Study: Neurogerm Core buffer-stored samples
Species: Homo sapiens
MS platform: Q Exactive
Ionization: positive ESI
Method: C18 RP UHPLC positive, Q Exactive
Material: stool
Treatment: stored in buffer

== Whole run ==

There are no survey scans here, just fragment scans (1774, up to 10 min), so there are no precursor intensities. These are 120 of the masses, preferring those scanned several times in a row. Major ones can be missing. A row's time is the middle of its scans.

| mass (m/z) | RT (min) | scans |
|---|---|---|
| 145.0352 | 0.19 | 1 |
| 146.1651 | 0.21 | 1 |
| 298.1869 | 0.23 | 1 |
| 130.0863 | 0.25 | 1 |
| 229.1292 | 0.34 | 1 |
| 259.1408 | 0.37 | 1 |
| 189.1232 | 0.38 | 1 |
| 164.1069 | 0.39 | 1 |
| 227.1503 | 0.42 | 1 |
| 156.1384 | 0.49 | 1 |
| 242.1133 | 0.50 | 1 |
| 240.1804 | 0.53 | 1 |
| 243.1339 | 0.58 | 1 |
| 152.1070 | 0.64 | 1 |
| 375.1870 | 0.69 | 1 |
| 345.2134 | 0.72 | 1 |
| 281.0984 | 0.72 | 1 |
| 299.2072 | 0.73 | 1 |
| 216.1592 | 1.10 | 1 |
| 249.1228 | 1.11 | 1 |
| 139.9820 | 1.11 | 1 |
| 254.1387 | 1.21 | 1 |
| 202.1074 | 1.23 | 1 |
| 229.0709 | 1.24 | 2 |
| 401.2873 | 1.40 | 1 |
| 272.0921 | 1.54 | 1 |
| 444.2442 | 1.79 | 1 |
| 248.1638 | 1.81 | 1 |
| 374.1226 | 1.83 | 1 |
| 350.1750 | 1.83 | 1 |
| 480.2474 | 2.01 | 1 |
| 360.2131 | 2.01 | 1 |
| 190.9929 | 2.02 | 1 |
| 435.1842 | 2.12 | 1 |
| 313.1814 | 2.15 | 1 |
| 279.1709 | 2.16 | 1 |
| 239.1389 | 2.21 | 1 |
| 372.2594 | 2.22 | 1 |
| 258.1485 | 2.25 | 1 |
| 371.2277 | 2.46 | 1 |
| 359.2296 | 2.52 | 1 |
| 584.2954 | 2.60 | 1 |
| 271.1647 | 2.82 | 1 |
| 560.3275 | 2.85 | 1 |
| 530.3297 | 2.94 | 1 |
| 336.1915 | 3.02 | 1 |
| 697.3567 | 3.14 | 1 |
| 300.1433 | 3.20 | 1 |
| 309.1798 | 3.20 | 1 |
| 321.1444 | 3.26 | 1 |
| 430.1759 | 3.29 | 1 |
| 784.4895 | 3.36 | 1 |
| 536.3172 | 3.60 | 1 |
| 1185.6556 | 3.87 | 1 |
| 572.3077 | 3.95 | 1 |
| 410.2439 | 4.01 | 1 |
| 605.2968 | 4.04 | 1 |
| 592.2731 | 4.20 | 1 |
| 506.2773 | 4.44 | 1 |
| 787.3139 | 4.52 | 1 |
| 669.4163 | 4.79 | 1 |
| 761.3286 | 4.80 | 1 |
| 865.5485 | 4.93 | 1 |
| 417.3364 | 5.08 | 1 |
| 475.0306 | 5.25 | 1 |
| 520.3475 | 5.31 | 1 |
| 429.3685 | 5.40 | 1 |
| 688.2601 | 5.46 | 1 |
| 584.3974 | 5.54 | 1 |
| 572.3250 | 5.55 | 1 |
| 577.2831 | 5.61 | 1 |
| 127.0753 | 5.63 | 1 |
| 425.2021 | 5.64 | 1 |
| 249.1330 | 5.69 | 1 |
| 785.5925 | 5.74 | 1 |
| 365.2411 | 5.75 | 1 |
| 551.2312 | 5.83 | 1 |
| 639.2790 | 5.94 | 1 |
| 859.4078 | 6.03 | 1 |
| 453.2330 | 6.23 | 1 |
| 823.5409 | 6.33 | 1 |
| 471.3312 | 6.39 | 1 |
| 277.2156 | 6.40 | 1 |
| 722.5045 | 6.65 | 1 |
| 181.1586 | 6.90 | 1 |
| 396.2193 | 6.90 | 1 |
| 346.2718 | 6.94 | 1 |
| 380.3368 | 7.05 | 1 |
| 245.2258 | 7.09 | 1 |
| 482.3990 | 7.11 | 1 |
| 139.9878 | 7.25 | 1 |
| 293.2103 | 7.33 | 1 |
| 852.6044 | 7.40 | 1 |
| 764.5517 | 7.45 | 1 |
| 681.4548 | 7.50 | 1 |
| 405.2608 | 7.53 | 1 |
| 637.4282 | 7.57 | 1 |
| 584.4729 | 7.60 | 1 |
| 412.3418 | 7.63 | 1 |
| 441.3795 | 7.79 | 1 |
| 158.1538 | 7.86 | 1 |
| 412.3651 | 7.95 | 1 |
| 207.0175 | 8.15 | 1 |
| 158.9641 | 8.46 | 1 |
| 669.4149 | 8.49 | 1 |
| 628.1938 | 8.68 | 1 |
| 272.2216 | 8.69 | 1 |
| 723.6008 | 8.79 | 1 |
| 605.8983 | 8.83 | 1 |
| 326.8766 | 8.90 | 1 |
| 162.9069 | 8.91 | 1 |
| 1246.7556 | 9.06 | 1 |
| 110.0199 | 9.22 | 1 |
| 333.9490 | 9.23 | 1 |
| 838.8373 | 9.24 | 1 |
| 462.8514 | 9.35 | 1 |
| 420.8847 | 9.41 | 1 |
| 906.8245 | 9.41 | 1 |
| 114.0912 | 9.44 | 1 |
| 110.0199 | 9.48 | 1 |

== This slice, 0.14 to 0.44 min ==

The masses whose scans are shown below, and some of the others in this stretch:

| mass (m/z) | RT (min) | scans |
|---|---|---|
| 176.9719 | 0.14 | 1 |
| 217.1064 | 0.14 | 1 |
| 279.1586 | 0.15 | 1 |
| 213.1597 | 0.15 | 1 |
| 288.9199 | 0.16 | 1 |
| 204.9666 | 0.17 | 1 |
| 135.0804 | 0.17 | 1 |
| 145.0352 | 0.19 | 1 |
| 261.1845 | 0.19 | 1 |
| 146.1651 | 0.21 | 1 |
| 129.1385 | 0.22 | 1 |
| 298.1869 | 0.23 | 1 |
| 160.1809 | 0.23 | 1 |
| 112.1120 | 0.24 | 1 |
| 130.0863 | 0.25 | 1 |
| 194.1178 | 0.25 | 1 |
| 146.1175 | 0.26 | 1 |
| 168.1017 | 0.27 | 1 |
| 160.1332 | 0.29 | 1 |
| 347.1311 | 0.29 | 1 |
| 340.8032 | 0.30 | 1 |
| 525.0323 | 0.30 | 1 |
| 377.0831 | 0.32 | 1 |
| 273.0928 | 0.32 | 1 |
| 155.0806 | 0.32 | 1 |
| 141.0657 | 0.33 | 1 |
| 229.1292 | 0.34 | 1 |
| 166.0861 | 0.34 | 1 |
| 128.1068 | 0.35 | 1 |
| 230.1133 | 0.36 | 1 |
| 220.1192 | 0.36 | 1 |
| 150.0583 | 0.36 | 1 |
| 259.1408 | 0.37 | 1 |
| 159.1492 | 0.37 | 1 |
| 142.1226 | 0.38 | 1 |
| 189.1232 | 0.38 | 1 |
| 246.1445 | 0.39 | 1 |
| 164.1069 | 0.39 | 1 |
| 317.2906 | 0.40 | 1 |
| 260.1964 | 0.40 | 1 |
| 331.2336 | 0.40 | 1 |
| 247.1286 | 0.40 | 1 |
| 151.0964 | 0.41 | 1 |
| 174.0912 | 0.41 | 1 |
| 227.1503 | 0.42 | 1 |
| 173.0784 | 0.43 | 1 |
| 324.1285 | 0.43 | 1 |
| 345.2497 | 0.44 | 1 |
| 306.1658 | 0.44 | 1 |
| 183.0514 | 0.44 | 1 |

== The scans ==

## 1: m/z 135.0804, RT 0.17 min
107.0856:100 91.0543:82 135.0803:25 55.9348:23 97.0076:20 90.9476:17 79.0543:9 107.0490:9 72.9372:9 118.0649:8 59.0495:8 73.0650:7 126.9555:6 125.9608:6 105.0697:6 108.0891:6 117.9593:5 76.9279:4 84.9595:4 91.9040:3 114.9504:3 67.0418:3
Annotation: Ion formula C9H11O+; adduct and structure open. May be an in-source fragment.
Fragment ions: 59.0495 C3H7O+ loss of C6H4 | 79.0543 C6H7+ loss of C3H4O | 91.0543 C7H7+ loss of C2H4O | 105.0697 C8H9+ loss of CH2O | 107.0490 C7H7O+ loss of C2H4 | 107.0856 C8H11+ loss of CO | 135.0803 C9H11O+ (precursor)

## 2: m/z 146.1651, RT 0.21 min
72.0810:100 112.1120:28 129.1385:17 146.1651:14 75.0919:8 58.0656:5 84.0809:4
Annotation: Neutral formula C7H19N3 ([M+H]+); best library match spermidine, SMILES NCCCCNCCCN. Belongs to Organic nitrogen compounds / Organonitrogen compounds.
Fragment ions: 58.0656 C3H8N+ loss of C4H12N2 | 72.0810 C4H10N+ (piece *CCCCN) | 75.0919 C3H11N2+ loss of C4H9N | 129.1385 C7H17N2+ loss of NH3 | 146.1651 C7H20N3+ (precursor)

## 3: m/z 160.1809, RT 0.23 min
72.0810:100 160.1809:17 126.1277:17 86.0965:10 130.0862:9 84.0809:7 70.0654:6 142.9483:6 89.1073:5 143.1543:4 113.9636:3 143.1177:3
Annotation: Ion formula C8H22N3+; adduct and structure open. Class: Organonitrogen compounds.
Fragment ions: 70.0654 C4H8N+ | 72.0810 C4H10N+ loss of C4H12N2 | 84.0809 C5H10N+ | 86.0965 C5H12N+ loss of C3H10N2 | 89.1073 C4H13N2+ loss of C4H9N | 160.1809 C8H22N3+ (precursor)

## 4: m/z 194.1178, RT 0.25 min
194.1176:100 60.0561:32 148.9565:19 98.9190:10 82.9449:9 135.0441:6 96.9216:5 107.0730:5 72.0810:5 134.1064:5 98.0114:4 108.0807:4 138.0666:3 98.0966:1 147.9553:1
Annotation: Ion formula C11H16NO2+; adduct and structure open. A better scan would help confirm this.

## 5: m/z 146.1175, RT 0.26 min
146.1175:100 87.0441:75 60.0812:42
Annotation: Ion formula C7H16NO2+; adduct and structure open.
Fragment ions: 60.0812 C3H10N+ loss of C4H6O2 | 87.0441 C4H7O2+ loss of C3H9N | 146.1175 C7H16NO2+ (precursor)

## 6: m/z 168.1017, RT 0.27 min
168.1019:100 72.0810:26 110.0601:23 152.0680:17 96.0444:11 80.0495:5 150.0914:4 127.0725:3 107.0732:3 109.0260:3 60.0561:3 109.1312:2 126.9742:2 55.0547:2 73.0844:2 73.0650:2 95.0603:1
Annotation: Ion formula C9H14NO2+; adduct and structure open.
Fragment ions: 55.0547 C4H7+ loss of C5H7NO2 | 72.0810 C4H10N+ loss of C5H4O2 | 73.0650 C4H9O+ loss of C5H5NO | 80.0495 C5H6N+ loss of C4H8O2 | 96.0444 C5H6NO+ loss of C4H8O | 107.0732 C7H9N+• | 110.0601 C6H8NO+ loss of C3H6O | 150.0914 C9H12NO+ loss of H2O | 168.1019 C9H14NO2+ (precursor)

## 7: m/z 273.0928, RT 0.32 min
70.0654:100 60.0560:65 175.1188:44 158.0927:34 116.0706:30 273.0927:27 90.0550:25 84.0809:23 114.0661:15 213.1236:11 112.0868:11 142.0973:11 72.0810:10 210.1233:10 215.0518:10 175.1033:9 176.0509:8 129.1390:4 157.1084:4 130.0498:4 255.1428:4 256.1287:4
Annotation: By mass alone: 114.0661 C4H8N3O+, 72.0810 C4H10N+, 70.0654 C4H8N+. Commonly read as 70.0654 (proline immonium), though other structures fit.

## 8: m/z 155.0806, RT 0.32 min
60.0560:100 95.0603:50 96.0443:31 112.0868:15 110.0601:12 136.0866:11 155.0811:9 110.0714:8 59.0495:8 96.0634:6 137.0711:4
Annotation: C7H11N2O2+; most likely C7H10N2O2 as [M+H]+. No structure assigned. A better scan would help confirm this.
Fragment ions: 59.0495 C3H7O+ loss of C4H4N2O | 95.0603 C5H7N2+ loss of C2H4O2 | 96.0443 C5H6NO+ loss of C2H5NO | 110.0601 C6H8NO+ loss of CH3NO | 137.0711 C7H9N2O+ loss of H2O | 155.0811 C7H11N2O2+ (precursor)

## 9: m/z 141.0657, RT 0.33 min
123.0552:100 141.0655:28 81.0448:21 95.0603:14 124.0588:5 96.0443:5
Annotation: Tentatively imidazole propionate, O=C(O)CCc1c[nH]cn1 (C6H8N2O2, [M+H]+). Class: Azoles.
Chance of each structure for C6H8N2O2 [M+H]+: imidazole propionate, O=C(O)CCc1c[nH]cn1: 53% | 2-(1,2-dihydropyrazin-2-yl)acetic acid, O=C(O)CC1C=NC=CN1: 5% | something else: 42%
Fragment ions: 81.0448 C4H5N2+ loss of C2H4O2 | 95.0603 C5H7N2+ loss of CH2O2 | 96.0443 C5H6NO+ loss of CH3NO | 123.0552 C6H7N2O+ loss of H2O | 141.0655 C6H9N2O2+ (precursor)

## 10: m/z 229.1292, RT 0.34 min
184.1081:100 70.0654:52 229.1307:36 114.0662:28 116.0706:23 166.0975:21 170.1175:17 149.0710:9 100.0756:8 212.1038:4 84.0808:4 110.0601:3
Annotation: Ion formula C9H17N4O3+; adduct and structure open. Class: Carboxylic acids and derivatives.
Fragment ions: 70.0654 C4H8N+ loss of C5H9N3O3 | 84.0808 C5H10N+ loss of C4H7N3O3 | 100.0756 C5H10NO+ loss of C4H7N3O2 | 114.0662 C4H8N3O+ loss of C5H9NO2 | 116.0706 C5H10NO2+ loss of C4H7N3O | 149.0710 C8H9N2O+ | 166.0975 C8H12N3O+ loss of CH5NO2 | 184.1081 C8H14N3O2+ loss of CH3NO | 212.1038 C9H14N3O3+ loss of NH3 | 229.1307 C9H17N4O3+ (precursor)

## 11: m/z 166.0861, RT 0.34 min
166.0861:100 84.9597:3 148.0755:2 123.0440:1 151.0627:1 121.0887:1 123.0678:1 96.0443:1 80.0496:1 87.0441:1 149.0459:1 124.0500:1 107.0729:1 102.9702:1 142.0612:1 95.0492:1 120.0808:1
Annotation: C9H12NO2+; most likely C9H11NO2 as [M+H]+. No structure assigned.
Chance of each structure for C9H11NO2 [M+H]+: 5-methyl-4,5-dihydro-2H-isoindole-1,3-diol, CC1C=Cc2c(O)[nH]c(O)c2C1: 6% | 4-Hydroxy-1-(3-pyridinyl)-1-butanone, O=C(CCCO)c1cccnc1: 4% | something else: 90%
Fragment ions: 80.0496 C5H6N+ loss of C4H6O2 | 87.0441 C4H7O2+ loss of C5H5N | 95.0492 C6H7O+ loss of C3H5NO | 96.0443 C5H6NO+ loss of C4H6O | 107.0729 C7H9N+• | 120.0808 C8H10N+ loss of CH2O2 | 121.0887 C8H11N+• | 123.0440 C7H7O2+ loss of C2H5N | 123.0678 C7H9NO+• | 148.0755 C9H10NO+ loss of H2O | 151.0627 C8H9NO2+• | 166.0861 C9H12NO2+ (precursor)

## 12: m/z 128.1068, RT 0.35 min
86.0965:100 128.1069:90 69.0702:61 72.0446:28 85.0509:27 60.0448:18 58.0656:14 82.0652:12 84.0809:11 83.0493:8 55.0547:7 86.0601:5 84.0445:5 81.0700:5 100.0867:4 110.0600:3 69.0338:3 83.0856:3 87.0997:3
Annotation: Ion formula C7H14NO+; adduct and structure open.
Chance of each structure: 3-Amino-5-methylhexanoic acid, CC(C)CC(N)CC(=O)O as [M+H-H2O]+: 24% | 4-butylazetidin-2-one, CCCCC1CC(=O)N1 as [M+H]+: 5% | 3-Amino-4-methylhexanoic acid, CCC(C)C(N)CC(=O)O as [M+H-H2O]+: 4% | 4-(2-methylpropyl)azetidin-2-one, CC(C)CC1CC(=O)N1 as [M+H]+: 3% | something else: 64%
Fragment ions: 55.0547 C4H7+ loss of C3H7NO | 58.0656 C3H8N+ loss of C4H6O | 60.0448 C2H6NO+ loss of C5H8 | 69.0702 C5H9+ loss of C2H5NO | 72.0446 C3H6NO+ loss of C4H8 | 81.0700 C6H9+ loss of CH5NO | 82.0652 C5H8N+ loss of C2H6O | 83.0493 C5H7O+ loss of C2H7N | 84.0445 C4H6NO+ loss of C3H8 | 84.0809 C5H10N+ loss of C2H4O | 86.0601 C4H8NO+ loss of C3H6 | 86.0965 C5H12N+ loss of C2H2O | 128.1069 C7H14NO+ (precursor)

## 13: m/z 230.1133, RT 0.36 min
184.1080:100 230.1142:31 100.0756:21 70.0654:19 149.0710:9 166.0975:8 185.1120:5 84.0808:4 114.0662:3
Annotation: C9H16N3O4+; most likely C9H15N3O4 as [M+H]+. No structure assigned. Class: Carboxylic acids and derivatives.
Fragment ions: 70.0654 C4H8N+ loss of C5H8N2O4 | 100.0756 C5H10NO+ loss of C4H6N2O3 | 149.0710 C8H9N2O+ | 166.0975 C8H12N3O+ loss of CH2O2 + H2O | 184.1080 C8H14N3O2+ loss of CH2O2 | 230.1142 C9H16N3O4+ (precursor)

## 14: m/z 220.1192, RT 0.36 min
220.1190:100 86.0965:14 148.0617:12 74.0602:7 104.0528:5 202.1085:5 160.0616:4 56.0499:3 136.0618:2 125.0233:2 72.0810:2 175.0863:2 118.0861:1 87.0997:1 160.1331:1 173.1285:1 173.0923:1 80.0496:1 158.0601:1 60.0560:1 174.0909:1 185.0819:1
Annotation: Ion formula C10H14N5O+; adduct and structure open. Class: Imidazopyrimidines.
Fragment ions: 56.0499 C3H6N+ loss of C7H8N4O | 72.0810 C4H10N+ loss of C6H4N4O | 74.0602 C3H8NO+ loss of C7H6N4 | 80.0496 C5H6N+ loss of C5H8N4O | 136.0618 C5H6N5+ loss of C5H8O | 148.0617 C6H6N5+ loss of C4H8O | 160.0616 C7H6N5+ loss of C3H8O | 185.0819 C10H9N4+ loss of H2O + NH3 | 202.1085 C10H12N5+ loss of H2O | 220.1190 C10H14N5O+ (precursor)

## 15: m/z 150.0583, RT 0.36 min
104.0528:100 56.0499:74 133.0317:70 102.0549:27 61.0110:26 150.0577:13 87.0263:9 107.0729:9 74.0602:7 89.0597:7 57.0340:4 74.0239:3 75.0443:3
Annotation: Neutral formula C5H11NO2S ([M+H]+); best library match Methionine, SMILES CSCCC(N)C(=O)O. Class: Organic acids and derivatives > Carboxylic acids and derivatives.
Fragment ions: 56.0499 C3H6N+ loss of C2H6O2S | 61.0110 C2H5S+ loss of C3H7NO2 | 74.0239 C2H4NO2+ loss of C3H8S | 74.0602 C3H8NO+ loss of C2H4OS | 87.0263 C4H7S+ loss of CH5NO2 | 102.0549 C4H8NO2+ loss of CH4S | 104.0528 C4H10NS+ loss of CH2O2 | 133.0317 C5H9O2S+ loss of NH3 | 150.0577 C5H12NO2S+ (precursor)

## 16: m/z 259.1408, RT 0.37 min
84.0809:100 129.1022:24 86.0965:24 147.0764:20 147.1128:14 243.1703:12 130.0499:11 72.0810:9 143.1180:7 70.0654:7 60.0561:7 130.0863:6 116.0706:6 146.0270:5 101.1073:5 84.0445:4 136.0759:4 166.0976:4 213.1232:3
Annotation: C10H19N4O4+; most likely C10H18N4O4 as [M+H]+. No structure assigned. A better scan would help confirm this.
Fragment ions: 70.0654 C4H8N+ loss of C6H11N3O4 | 72.0810 C4H10N+ loss of C6H9N3O4 | 84.0809 C5H10N+ loss of C5H9N3O4 | 86.0965 C5H12N+ loss of C5H7N3O4 | 101.1073 C5H13N2+ loss of C5H6N2O4 | 116.0706 C5H10NO2+ loss of C5H9N3O2 | 129.1022 C6H13N2O+ loss of C4H6N2O3 | 130.0499 C5H8NO3+ loss of C5H11N3O | 130.0863 C6H12NO2+ loss of C4H7N3O2 | 143.1180 C7H15N2O+ loss of C3H4N2O3 | 147.0764 C5H11N2O3+ loss of C5H8N2O | 147.1128 C6H15N2O2+ loss of C4H4N2O2

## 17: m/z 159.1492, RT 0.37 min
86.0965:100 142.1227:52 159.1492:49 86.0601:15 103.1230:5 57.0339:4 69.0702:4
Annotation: Neutral formula C8H18N2O ([M+H]+); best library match C3:0 Cadaverine, SMILES C(=O)(CC)NCCCCCN.
Fragment ions: 57.0339 C3H5O+ loss of C5H14N2 | 69.0702 C5H9+ loss of C3H10N2O | 86.0601 C4H8NO+ (piece *CNC(=O)CC) | 86.0965 C5H12N+ (piece *CCCCCN) | 103.1230 C5H15N2+ (piece *NCCCCCN) | 142.1227 C8H16NO+ loss of NH3 | 159.1492 C8H19N2O+ (precursor)

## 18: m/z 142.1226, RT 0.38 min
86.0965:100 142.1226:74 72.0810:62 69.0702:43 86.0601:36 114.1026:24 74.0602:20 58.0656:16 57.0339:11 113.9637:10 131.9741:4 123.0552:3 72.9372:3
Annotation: Appears at about the same time as scan 17, and together they fit one molecule, C8H18N2O, as [M+H]+ there and [M+H-NH3]+ here. The ion is then C8H16NO+.
Fragment ions: 57.0339 C3H5O+ loss of C5H11N | 58.0656 C3H8N+ loss of C5H8O | 69.0702 C5H9+ loss of C3H7NO | 72.0810 C4H10N+ loss of C4H6O | 74.0602 C3H8NO+ loss of C5H8 | 86.0601 C4H8NO+ loss of C4H8 | 86.0965 C5H12N+ loss of C3H4O | 142.1226 C8H16NO+ (precursor)

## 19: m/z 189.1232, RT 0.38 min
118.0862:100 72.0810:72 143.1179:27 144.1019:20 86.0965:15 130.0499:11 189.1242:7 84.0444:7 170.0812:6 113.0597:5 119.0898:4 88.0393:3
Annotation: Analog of Gly-Val (CC(C)C(NC(=O)CN)C(=O)O); mass difference +14.0157, +CH2. 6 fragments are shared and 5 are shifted. Ion C8H17N2O3+, neutral C8H16N2O3. The formula is firmer than the structure.
Fragment ions: 72.0810 C4H10N+ loss of C4H7NO3 | 84.0444 C4H6NO+ loss of C4H11NO2 | 86.0965 C5H12N+ loss of C3H5NO3 | 118.0862 C5H12NO2+ loss of C3H5NO | 143.1179 C7H15N2O+ loss of CH2O2 | 144.1019 C7H14NO2+ loss of CH3NO | 189.1242 C8H17N2O3+ (precursor)

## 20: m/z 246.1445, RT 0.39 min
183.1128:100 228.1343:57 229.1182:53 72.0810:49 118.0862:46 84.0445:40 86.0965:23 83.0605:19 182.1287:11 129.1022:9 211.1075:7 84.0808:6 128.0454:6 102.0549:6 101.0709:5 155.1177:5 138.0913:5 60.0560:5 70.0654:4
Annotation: Ion formula C10H20N3O4+; adduct and structure open. Class: Carboxylic acids and derivatives.
Fragment ions: 72.0810 C4H10N+ loss of C6H10N2O4 | 83.0605 C4H7N2+ loss of C6H13NO4 | 84.0445 C4H6NO+ loss of C6H14N2O3 | 84.0808 C5H10N+ loss of C5H10N2O4 | 86.0965 C5H12N+ loss of C5H8N2O4 | 101.0709 C4H9N2O+ loss of C6H11NO3 | 102.0549 C4H8NO2+ loss of C6H12N2O2 | 118.0862 C5H12NO2+ loss of C5H8N2O2 | 128.0454 C4H6N3O2+ loss of C6H14O2 | 129.1022 C6H13N2O+ loss of C4H7NO3 | 138.0913 C8H12NO+ loss of C2H8N2O3 | 155.1177 C8H15N2O+ loss of C2H5NO3 | 182.1287 C9H16N3O+ loss of CH2O2 + H2O | 183.1128 C9H15N2O2+ loss of CH5NO2 | 211.1075 C10H15N2O3+ loss of H2O + NH3 | 228.1343 C10H18N3O3+ loss of H2O | 229.1182 C10H17N2O4+ loss of NH3

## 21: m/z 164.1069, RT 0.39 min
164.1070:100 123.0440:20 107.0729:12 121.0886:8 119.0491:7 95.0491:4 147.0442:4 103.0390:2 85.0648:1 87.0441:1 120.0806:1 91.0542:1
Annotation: C10H14NO+; most likely C10H13NO as [M+H]+. No structure assigned.
Fragment ions: 85.0648 C5H9O+ loss of C5H5N | 91.0542 C7H7+ loss of C3H7NO | 95.0491 C6H7O+ loss of C4H7N | 107.0729 C7H9N+• | 119.0491 C8H7O+ loss of C2H7N | 120.0806 C8H10N+ loss of C2H4O | 121.0886 C8H11N+• | 164.1070 C10H14NO+ (precursor)

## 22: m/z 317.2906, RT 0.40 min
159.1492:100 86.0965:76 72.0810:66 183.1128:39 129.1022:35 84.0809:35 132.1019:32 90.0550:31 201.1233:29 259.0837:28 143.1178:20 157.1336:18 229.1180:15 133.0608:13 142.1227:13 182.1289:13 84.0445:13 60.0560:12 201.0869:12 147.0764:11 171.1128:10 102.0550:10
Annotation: Comes out with scan 17, and the two masses fit one molecule, C8H18N2O, as [M+H]+ there and [2M+H]+ here. The ion is then C16H37N4O2+.
Fragment ions: 72.0810 C4H10N+ | 84.0445 C4H6NO+ | 84.0809 C5H10N+ | 86.0965 C5H12N+ | 90.0550 C3H8NO2+ | 102.0550 C4H8NO2+ | 129.1022 C6H13N2O+ loss of C10H24N2O | 132.1019 C6H14NO2+ loss of C10H23N3 | 142.1227 C8H16NO+ loss of C8H21N3O | 143.1178 C7H15N2O+ loss of C9H22N2O | 157.1336 C8H17N2O+ loss of C8H20N2O | 159.1492 C8H19N2O+ loss of C8H18N2O | 171.1128 C8H15N2O2+

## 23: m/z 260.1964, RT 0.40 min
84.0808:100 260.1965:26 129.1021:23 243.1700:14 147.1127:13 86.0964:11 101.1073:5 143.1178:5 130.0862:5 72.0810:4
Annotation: C12H25N3O3, seen as [M+H]+. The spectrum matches H-Lys-Leu-OH, CC(C)CC(NC(=O)C(N)CCCCN)C(=O)O (MSI level 2). The isomer Lysyl-Isoleucine (CCC(C)C(NC(=O)C(N)CCCCN)C(=O)O) fits about as well. Class: Organic acids and derivatives / Carboxylic acids and derivatives.
Fragment ions: 84.0808 C5H10N+ loss of C7H16N2O3 | 86.0964 C5H12N+ loss of C7H14N2O3 | 101.1073 C5H13N2+ loss of C7H13NO3 | 129.1021 C6H13N2O+ loss of C6H13NO2 | 130.0862 C6H12NO2+ loss of C6H14N2O | 147.1127 C6H15N2O2+ loss of C6H11NO | 243.1700 C12H23N2O3+ loss of NH3 | 260.1965 C12H26N3O3+ (precursor)

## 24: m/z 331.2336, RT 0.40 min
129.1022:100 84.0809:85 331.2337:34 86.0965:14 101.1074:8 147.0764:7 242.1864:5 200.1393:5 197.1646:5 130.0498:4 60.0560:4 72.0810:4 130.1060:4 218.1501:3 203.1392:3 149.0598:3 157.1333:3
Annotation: [M+H]+ of C15H30N4O4; a weak lead is Lys-Ala-Leu, CC(C)CC(NC(=O)C(C)NC(=O)C(N)CCCCN)C(=O)O or something close to it. Class: Polypeptides.
Fragment ions: 84.0809 C5H10N+ | 86.0965 C5H12N+ | 101.1074 C5H13N2+ | 129.1022 C6H13N2O+ | 130.0498 C5H8NO3+ | 147.0764 C5H11N2O3+ loss of C10H20N2O | 197.1646 C11H21N2O+ loss of C4H10N2O3 | 200.1393 C9H18N3O2+ loss of C6H13NO2 | 242.1864 C12H24N3O2+ loss of C3H7NO2 | 331.2337 C15H31N4O4+ (precursor)

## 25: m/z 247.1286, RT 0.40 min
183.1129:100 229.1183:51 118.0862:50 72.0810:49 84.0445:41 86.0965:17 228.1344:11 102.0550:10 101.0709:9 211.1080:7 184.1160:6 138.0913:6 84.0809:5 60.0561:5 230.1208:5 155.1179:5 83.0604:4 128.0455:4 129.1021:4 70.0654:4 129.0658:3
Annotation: [M+H]+ of C10H18N2O5; a weak lead is H-glu-val-oh, CC(C)C(NC(=O)C(N)CCC(=O)O)C(=O)O or something close to it. Class: Carboxylic acids and derivatives.
Fragment ions: 72.0810 C4H10N+ loss of C6H9NO5 | 83.0604 C4H7N2+ loss of C6H12O5 | 84.0445 C4H6NO+ loss of C6H13NO4 | 84.0809 C5H10N+ loss of C5H9NO5 | 86.0965 C5H12N+ loss of C5H7NO5 | 101.0709 C4H9N2O+ loss of C6H10O4 | 102.0550 C4H8NO2+ loss of C6H11NO3 | 118.0862 C5H12NO2+ loss of C5H7NO3 | 138.0913 C8H12NO+ loss of C2H7NO4 | 155.1179 C8H15N2O+ loss of C2H4O4 | 183.1129 C9H15N2O2+ loss of CH2O2 + H2O | 211.1080 C10H15N2O3+ loss of 2 H2O | 229.1183 C10H17N2O4+ loss of H2O

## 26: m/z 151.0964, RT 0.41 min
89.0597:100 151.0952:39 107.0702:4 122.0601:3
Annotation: Likely Triethylene glycol, OCCOCCOCCO (C6H14O4, [M+H]+). Class: Organooxygen compounds.
Chance of each structure for C6H14O4 [M+H]+: Triethylene glycol, OCCOCCOCCO: 80% | something else: 20%
Fragment ions: 89.0597 C4H9O2+ (piece *CCOCCO) | 107.0702 C4H11O3+ loss of C2H4O | 151.0952 C6H15O4+ (precursor)

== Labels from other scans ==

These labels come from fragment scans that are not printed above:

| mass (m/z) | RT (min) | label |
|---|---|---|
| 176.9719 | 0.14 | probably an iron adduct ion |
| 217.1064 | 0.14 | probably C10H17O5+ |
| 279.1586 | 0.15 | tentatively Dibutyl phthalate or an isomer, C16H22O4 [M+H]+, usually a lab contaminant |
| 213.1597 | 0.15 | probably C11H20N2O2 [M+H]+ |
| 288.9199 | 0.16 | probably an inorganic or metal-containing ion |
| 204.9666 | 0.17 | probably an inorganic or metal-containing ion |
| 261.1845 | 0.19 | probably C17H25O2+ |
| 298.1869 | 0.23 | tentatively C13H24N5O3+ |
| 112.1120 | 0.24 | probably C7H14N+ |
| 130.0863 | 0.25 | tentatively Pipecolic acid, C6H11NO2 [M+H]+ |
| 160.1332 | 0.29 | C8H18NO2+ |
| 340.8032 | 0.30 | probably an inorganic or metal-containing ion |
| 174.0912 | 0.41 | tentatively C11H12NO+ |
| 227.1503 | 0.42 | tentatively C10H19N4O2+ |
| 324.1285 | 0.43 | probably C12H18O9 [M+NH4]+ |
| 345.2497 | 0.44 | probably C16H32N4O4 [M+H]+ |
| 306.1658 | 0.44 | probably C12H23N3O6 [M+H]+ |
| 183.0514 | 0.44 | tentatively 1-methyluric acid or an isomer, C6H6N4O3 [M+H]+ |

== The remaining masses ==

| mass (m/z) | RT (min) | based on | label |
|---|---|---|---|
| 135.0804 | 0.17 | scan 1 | C9H11O+ |
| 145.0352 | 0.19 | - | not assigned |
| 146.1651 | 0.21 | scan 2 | putatively spermidine, C7H19N3 [M+H]+ |
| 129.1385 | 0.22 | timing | probably [M+H-NH3]+ of the molecule that gives 146.1651 (putatively spermidine) |
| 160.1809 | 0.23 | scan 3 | C8H22N3+ |
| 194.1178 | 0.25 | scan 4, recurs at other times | probably C11H16NO2+ (perhaps background, or a peak's tail) |
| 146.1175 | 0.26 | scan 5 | C7H16NO2+ |
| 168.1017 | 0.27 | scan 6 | C9H14NO2+ |
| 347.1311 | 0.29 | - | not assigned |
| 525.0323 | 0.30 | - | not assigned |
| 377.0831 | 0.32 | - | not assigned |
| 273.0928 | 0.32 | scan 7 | not assigned |
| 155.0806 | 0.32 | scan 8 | probably C7H10N2O2 [M+H]+ |
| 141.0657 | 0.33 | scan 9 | tentatively imidazole propionate, C6H8N2O2 [M+H]+ |
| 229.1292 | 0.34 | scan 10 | C9H17N4O3+ |
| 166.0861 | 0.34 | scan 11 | probably C9H11NO2 [M+H]+ |
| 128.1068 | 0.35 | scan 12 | C7H14NO+ |
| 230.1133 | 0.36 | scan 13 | probably C9H15N3O4 [M+H]+ |
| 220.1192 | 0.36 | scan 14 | C10H14N5O+ |
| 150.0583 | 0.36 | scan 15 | putatively Methionine, C5H11NO2S [M+H]+ |
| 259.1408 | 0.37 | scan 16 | probably C10H18N4O4 [M+H]+ |
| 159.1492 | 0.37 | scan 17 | putatively C3:0 Cadaverine, C8H18N2O [M+H]+ |
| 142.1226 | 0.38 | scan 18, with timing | probably [M+H-NH3]+ of the molecule that gives 159.1492 (putatively C3:0 Cadaverine) |
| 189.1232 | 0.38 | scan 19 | C8H17N2O3+ |
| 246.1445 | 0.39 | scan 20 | C10H20N3O4+ |
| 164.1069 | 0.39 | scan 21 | probably C10H13NO [M+H]+ |
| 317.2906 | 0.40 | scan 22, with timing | probably [2M+H]+ of the molecule that gives 159.1492 (putatively C3:0 Cadaverine) |
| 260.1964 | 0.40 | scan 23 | putatively H-Lys-Leu-OH or an isomer, C12H25N3O3 [M+H]+ |
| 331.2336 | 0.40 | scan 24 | tentatively Lys-Ala-Leu or an isomer, C15H30N4O4 [M+H]+ |
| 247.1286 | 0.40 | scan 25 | tentatively H-glu-val-oh or an isomer, C10H18N2O5 [M+H]+ |
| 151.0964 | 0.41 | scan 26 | likely Triethylene glycol, C6H14O4 [M+H]+, usually a lab contaminant |
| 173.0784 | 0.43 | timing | probably [M+Na]+ of the molecule that gives 151.0964 (likely Triethylene glycol), usually a lab contaminant |

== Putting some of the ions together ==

- At 0.21 min, 2 masses probably come from one molecule, putatively spermidine (C7H19N3): 146.1651 [M+H]+ and 129.1385 [M+H-NH3]+.
- At 0.37 min, 3 masses probably come from one molecule, putatively C3:0 Cadaverine (C8H18N2O): 159.1492 [M+H]+, 317.2906 [2M+H]+ and 142.1226 [M+H-NH3]+.
- At 0.41 min, 2 masses probably come from one molecule, likely Triethylene glycol (C6H14O4), usually a lab contaminant: 151.0964 [M+H]+ and 173.0784 [M+Na]+.